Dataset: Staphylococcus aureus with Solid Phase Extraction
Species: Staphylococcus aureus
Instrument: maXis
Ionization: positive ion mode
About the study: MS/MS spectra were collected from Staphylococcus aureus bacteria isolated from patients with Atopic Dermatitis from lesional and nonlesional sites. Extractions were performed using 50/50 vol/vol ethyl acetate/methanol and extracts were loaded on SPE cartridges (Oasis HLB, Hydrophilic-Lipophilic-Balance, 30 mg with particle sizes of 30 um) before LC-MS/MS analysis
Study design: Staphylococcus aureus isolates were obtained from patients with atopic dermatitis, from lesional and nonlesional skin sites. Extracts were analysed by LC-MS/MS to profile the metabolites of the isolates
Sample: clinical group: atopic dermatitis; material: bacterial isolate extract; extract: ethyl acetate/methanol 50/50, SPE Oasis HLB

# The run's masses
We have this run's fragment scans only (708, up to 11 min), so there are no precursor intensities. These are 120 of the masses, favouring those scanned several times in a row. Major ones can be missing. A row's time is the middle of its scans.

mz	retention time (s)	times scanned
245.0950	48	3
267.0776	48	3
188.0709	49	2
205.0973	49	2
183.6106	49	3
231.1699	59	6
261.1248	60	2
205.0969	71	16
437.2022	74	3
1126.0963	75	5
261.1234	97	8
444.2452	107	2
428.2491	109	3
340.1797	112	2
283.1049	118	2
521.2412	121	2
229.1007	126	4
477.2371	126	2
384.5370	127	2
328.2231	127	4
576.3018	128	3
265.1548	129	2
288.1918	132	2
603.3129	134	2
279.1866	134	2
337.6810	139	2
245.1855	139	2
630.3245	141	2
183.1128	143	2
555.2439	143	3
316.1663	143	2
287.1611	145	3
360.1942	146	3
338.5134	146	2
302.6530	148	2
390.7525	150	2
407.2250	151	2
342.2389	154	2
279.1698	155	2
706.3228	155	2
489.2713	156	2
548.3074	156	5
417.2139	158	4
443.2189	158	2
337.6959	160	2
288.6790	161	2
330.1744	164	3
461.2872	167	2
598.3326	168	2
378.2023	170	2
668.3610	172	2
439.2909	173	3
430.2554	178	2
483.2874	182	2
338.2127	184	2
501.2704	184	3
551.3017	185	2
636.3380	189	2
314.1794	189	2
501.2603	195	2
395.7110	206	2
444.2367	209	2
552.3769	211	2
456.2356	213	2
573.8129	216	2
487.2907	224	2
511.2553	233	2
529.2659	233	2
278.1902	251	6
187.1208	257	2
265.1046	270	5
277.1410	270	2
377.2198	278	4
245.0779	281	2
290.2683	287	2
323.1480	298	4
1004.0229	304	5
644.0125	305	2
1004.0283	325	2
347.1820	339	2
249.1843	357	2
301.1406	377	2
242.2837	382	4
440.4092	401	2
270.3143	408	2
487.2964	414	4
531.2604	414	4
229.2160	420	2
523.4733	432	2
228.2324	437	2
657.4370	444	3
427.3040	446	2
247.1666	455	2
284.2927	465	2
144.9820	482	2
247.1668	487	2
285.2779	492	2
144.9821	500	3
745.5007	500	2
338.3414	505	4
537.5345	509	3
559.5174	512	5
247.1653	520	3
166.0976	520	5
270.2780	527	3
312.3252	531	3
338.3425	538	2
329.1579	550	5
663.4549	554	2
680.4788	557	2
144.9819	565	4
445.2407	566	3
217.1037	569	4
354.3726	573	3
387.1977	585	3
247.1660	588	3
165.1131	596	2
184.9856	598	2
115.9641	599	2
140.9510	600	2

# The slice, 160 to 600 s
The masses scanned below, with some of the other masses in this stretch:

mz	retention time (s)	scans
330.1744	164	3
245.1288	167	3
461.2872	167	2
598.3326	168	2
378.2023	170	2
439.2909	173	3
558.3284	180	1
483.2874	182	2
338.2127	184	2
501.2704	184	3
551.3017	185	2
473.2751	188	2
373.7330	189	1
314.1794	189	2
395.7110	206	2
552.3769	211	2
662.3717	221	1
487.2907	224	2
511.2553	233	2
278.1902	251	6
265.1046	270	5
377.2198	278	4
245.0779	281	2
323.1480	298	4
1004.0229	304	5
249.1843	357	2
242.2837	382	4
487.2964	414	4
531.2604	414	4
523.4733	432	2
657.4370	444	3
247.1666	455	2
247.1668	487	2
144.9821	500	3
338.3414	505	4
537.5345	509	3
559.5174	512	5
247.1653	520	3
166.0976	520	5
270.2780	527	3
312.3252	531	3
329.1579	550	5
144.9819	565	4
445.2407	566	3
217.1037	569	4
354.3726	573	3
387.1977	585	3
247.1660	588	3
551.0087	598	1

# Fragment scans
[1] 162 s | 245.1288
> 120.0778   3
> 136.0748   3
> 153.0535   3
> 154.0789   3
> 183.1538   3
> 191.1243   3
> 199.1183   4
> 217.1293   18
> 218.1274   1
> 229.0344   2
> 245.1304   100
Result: Composition C14H17N2O2+; not identified further. This scan alone may not settle the call.

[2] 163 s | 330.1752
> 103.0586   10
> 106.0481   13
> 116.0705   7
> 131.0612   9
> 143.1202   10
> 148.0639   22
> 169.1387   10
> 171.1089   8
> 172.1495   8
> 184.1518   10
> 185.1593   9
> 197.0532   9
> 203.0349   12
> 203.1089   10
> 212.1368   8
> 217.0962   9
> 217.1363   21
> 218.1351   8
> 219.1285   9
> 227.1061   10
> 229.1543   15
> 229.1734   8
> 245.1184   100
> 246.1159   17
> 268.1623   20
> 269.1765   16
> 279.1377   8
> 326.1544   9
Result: By mass alone: 116.0705 C5H10NO2+, 106.0481 C3H8NO3+.

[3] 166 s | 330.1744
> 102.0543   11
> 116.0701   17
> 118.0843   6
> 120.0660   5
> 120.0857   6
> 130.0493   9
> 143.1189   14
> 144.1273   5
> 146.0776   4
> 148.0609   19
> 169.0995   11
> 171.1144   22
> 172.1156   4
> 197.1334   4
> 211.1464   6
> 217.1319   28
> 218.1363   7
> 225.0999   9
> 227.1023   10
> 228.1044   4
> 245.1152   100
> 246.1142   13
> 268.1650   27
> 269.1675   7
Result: By mass alone: 143.1189 C7H15N2O+, 118.0843 C5H12NO2+, 116.0701 C5H10NO2+, 102.0543 C4H8NO2+.

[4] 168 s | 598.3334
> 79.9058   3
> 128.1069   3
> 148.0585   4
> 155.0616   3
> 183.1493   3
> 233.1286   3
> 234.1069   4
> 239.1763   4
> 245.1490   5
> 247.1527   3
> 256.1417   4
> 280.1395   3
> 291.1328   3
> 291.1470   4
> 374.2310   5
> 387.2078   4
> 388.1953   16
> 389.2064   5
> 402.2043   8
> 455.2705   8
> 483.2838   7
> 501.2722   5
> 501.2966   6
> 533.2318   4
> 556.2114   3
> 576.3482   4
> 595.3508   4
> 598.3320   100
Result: Likely formula C28H45N7O6 ([M+Na]+, ion C28H45N7NaO6+). Another ion of the same compound would help confirm this.
Fragment ions:
- 128.1069 C7H14NO+
- 155.0616 C10H7N2+
- 183.1493 C10H19N2O+

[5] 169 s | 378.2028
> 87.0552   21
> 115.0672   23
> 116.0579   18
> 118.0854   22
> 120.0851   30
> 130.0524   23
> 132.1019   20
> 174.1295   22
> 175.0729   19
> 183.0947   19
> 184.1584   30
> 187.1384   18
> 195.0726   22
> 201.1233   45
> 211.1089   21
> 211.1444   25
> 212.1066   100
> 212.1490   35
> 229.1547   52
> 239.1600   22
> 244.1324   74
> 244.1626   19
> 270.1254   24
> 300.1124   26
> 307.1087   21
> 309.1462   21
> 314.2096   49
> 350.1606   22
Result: By mass alone: 118.0854 C5H12NO2+, 87.0552 C3H7N2O+.

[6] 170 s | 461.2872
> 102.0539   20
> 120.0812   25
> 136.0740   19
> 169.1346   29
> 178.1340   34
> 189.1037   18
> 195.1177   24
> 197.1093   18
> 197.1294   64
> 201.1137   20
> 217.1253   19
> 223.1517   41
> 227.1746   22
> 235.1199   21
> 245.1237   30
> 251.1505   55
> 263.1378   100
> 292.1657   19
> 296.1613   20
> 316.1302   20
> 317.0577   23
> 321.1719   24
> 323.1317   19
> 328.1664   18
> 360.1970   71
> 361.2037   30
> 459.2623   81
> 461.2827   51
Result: By mass alone: 169.1346 C9H17N2O+, 102.0539 C4H8NO2+.

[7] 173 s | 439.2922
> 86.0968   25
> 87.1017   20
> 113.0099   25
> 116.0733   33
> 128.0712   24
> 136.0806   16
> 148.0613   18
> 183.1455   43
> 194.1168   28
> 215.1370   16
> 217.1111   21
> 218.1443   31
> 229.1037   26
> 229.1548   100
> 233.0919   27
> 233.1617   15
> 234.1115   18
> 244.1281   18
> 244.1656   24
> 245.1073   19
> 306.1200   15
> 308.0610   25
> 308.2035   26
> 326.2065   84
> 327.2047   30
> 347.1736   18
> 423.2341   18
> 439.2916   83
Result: Likely formula C22H38N4O5 ([M+H]+, ion C22H39N4O5+). This scan alone may not settle the call.
Fragment ions:
- 86.0968 C5H12N+
- 128.0712 C6H10NO2+
- 148.0613 C5H10NO4+
- 194.1168 C11H16NO2+
- 215.1370 C10H19N2O3+
- 229.1548 C11H21N2O3+
- 233.0919 C12H13N2O3+
- 234.1115 C13H16NO3+
- 244.1281 C10H18N3O4+
- 244.1656 C11H22N3O3+
- 439.2916 C22H39N4O5+ precursor

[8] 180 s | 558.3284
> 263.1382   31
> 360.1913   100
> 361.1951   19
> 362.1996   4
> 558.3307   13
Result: Likely CC(C)C(N)C(=O)NC(C(=O)N1CCCC1C(=O)N1CCCC1C(=O)NC(Cc1ccccc1)C(=O)O)C(C)C or a close isomer (C29H43N5O6, [M+H]+).
Fragment ions:
- 263.1382 C14H19N2O3+
- 360.1913 C19H26N3O4+
- 558.3307 C29H44N5O6+ precursor

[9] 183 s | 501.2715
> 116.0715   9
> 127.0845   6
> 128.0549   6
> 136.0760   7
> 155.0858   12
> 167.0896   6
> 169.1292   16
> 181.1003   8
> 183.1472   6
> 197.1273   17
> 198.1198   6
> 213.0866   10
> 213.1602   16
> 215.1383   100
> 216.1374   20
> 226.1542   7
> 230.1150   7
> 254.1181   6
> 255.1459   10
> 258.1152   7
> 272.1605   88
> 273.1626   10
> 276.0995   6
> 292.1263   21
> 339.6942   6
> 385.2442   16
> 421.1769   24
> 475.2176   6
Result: Ion formula probably C27H33N8O2+. This scan alone may not settle the call.
Chance of each structure for C27H32N8O2 [M+H]+:
- CCc1nc(N)nc(N)c1-c1ccc(OCCCOc2ccc(-c3c(N)nc(N)nc3CC)cc2)cc1: 20%
- none of these: 80%
Fragment ions:
- 116.0715 C5H10NO2+
- 136.0760 C8H10NO+
- 155.0858 C12H11+
- 181.1003 C14H13+
- 197.1273 C10H17N2O2+
- 213.0866 C10H9N6+
- 213.1602 C11H21N2O2+
- 216.1374 C14H18NO+
- 226.1542 C11H20N3O2+
- 254.1181 C16H16NO2+
- 255.1459 C16H19N2O+
- 292.1263 C15H14N7+
- 385.2442 C19H29N8O+

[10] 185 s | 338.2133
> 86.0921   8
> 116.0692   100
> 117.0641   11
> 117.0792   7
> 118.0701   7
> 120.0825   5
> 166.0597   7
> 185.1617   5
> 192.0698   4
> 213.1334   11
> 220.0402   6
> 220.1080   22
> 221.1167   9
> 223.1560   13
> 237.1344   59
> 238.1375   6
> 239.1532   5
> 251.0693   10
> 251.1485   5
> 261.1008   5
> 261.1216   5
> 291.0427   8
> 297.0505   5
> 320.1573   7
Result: By mass alone: 117.0641 C4H9N2O2+, 116.0692 C5H10NO2+.

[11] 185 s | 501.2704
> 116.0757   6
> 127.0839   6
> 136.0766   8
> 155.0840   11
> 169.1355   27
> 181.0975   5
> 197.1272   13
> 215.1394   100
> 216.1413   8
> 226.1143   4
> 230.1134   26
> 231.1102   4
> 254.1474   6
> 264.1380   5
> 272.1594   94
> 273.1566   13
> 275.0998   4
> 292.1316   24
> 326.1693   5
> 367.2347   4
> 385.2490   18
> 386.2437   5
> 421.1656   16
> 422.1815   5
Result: Ion formula probably C27H33N8O2+. This scan alone may not settle the call.
Chance of each structure for C27H32N8O2 [M+H]+:
- CCc1nc(N)nc(N)c1-c1ccc(OCCCOc2ccc(-c3c(N)nc(N)nc3CC)cc2)cc1: 24%
- none of these: 76%
Fragment ions:
- 136.0766 C8H10NO+
- 155.0840 C12H11+
- 181.0975 C9H13N2O2+
- 230.1134 C10H12N7+
- 264.1380 C18H18NO+
- 272.1594 C13H18N7+
- 326.1693 C16H20N7O+

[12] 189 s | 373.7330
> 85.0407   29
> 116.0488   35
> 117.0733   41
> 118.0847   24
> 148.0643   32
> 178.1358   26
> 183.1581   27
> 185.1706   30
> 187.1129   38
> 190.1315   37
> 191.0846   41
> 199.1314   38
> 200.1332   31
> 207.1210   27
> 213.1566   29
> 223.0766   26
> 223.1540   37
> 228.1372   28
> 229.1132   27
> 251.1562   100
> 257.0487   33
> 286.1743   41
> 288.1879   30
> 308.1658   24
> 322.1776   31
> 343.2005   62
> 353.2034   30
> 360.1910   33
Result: By mass alone: 118.0847 C5H12NO2+, 85.0407 C3H5N2O+.

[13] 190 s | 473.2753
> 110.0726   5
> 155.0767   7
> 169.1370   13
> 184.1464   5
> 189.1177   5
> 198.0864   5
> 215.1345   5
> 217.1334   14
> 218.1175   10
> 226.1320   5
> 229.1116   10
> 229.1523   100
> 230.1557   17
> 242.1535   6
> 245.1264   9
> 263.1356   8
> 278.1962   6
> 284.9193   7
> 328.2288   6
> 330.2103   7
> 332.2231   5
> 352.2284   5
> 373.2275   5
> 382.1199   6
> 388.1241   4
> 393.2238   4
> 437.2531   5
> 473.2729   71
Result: Likely formula C25H36N4O5 ([M+H]+, ion C25H37N4O5+). This scan alone may not settle the call.
Chance of each structure for C25H36N4O5 [M+H]+:
- CCC(C)C(NC(=O)C1CCCN1C(=O)C(Cc1ccccc1)NC(=O)C1CCCN1)C(=O)O (in silico): 17%
- CC(C)CC(NC(=O)C1CCCN1C(=O)C(Cc1ccccc1)NC(=O)C1CCCN1)C(=O)O (in silico): 3%
- none of these: 80%
Fragment ions:
- 198.0864 C8H12N3O3+
- 217.1334 C13H17N2O+
- 218.1175 C13H16NO2+
- 226.1320 C14H16N3+
- 229.1523 C11H21N2O3+
- 242.1535 C16H20NO+
- 245.1264 C14H17N2O2+
- 278.1962 C13H28NO5+
- 328.2288 C21H30NO2+
- 332.2231 C20H30NO3+
- 352.2284 C23H30NO2+
- 437.2531 C25H33N4O3+ (2 H2O lost)
- 473.2729 C25H37N4O5+ precursor

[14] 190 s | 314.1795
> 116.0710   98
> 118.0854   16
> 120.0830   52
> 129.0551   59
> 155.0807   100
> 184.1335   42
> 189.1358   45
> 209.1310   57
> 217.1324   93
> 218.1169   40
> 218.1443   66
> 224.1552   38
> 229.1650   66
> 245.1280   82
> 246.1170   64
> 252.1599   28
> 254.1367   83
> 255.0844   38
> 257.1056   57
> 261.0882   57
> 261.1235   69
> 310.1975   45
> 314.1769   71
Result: Precursor loses C5H8 to 246.1170. By mass alone: 118.0854 C5H12NO2+, 116.0710 C5H10NO2+.

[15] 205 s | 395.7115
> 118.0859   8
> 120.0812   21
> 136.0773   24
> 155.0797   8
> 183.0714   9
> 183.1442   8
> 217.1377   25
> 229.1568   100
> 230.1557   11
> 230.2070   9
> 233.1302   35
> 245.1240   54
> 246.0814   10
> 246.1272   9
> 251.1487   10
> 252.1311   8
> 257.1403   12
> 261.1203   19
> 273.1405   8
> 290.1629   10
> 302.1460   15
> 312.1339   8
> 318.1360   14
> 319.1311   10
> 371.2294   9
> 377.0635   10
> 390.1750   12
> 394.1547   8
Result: By mass alone: 118.0859 C5H12NO2+.

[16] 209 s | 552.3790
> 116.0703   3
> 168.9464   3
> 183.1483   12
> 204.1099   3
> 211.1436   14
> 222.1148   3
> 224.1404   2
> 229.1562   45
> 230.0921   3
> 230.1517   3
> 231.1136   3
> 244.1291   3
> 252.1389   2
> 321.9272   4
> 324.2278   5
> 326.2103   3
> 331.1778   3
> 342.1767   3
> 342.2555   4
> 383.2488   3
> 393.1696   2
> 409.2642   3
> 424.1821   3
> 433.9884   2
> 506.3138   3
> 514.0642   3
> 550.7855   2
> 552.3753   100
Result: Likely formula C28H49N5O6 ([M+H]+, ion C28H50N5O6+). This scan alone may not settle the call.
Chance of each structure for C28H49N5O6 [M+H]+:
- CCC(C)C(N)C(=O)N1CCCC1C(=O)NC(C(=O)N1CCCC1C(=O)NC(C(=O)O)C(C)CC)C(C)CC (in silico): 13%
- CC(C)CC(N)C(=O)N1CCCC1C(=O)NC(CC(C)C)C(=O)N1CCCC1C(=O)NC(CC(C)C)C(=O)O: 4%
- none of these: 83%
Fragment ions:
- 116.0703 C5H10NO2+
- 183.1483 C10H19N2O+
- 211.1436 C11H19N2O2+
- 230.0921 C12H12N3O2+
- 244.1291 C10H18N3O4+
- 252.1389 C17H18NO+
- 324.2278 C17H30N3O3+
- 342.1767 C14H24N5O5+
- 342.2555 C21H32N3O+
- 383.2488 C20H35N2O5+
- 409.2642 C22H37N2O5+
- 552.3753 C28H50N5O6+ precursor

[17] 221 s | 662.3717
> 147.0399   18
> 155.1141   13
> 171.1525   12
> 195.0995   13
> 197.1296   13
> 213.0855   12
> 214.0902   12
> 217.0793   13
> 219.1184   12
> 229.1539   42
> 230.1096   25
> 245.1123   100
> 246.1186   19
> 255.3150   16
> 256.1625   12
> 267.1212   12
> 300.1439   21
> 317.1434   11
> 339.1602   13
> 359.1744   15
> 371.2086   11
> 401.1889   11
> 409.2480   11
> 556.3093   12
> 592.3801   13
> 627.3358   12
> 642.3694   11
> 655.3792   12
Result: Precursor loses HF to 642.3694, H2O + NH3 to 627.3358.

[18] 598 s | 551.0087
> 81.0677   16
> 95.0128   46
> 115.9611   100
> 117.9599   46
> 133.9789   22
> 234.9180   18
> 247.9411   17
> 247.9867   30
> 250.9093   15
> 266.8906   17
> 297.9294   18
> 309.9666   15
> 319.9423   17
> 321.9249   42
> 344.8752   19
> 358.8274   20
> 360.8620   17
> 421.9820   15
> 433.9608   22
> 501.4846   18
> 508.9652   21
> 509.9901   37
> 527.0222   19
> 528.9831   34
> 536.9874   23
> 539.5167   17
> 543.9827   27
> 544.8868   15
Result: Precursor loses C3H6 to 508.9652. By mass alone: 95.0128 C5H3O2+.

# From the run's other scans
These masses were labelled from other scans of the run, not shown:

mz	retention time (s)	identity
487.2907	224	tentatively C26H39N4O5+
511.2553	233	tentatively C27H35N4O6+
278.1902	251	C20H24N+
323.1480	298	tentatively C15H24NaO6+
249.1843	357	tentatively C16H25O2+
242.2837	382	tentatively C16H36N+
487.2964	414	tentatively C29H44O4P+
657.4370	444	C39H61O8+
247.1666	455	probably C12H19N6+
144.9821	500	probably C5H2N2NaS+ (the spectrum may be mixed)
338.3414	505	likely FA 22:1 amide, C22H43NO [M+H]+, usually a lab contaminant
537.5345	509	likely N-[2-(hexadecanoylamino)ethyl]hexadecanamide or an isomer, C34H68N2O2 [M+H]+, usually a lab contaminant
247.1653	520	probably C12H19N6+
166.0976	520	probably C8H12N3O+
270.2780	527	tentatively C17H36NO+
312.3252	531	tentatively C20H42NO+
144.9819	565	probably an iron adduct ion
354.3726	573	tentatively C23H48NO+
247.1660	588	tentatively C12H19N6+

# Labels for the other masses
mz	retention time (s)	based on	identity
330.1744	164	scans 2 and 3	unlabelled
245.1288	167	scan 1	probably C14H17N2O2+
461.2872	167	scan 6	unlabelled
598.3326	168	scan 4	probably C28H45N7O6 [M+Na]+
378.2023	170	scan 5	unlabelled
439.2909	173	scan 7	probably C22H38N4O5 [M+H]+
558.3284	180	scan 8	likely CC(C)C(N)C(=O)NC(C(=O)N1CCCC1C(=O)N1CCCC1C(=O)NC(Cc1ccccc1)C(=O)O)C(C)C or an isomer, C29H43N5O6 [M+H]+
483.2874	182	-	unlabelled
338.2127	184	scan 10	unlabelled
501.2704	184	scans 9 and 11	tentatively C27H33N8O2+
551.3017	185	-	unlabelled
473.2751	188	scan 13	probably C25H36N4O5 [M+H]+
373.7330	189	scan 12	unlabelled
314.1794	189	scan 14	unlabelled
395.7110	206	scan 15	unlabelled
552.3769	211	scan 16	probably C28H49N5O6 [M+H]+
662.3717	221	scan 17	unlabelled
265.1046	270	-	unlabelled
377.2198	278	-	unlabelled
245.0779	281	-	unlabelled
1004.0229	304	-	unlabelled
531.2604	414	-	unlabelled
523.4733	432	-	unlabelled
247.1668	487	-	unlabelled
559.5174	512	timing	probably [M+Na]+ of the molecule that gives 537.5345 (likely N-[2-(hexadecanoylamino)ethyl]hexadecanamide or an isomer), usually a lab contaminant
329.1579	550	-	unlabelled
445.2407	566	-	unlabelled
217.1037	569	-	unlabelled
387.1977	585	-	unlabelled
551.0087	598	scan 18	unlabelled

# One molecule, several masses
- At 509 s, 2 masses probably come from one molecule, likely N-[2-(hexadecanoylamino)ethyl]hexadecanamide or an isomer (C34H68N2O2), usually a lab contaminant: 537.5345 [M+H]+ and 559.5174 [M+Na]+.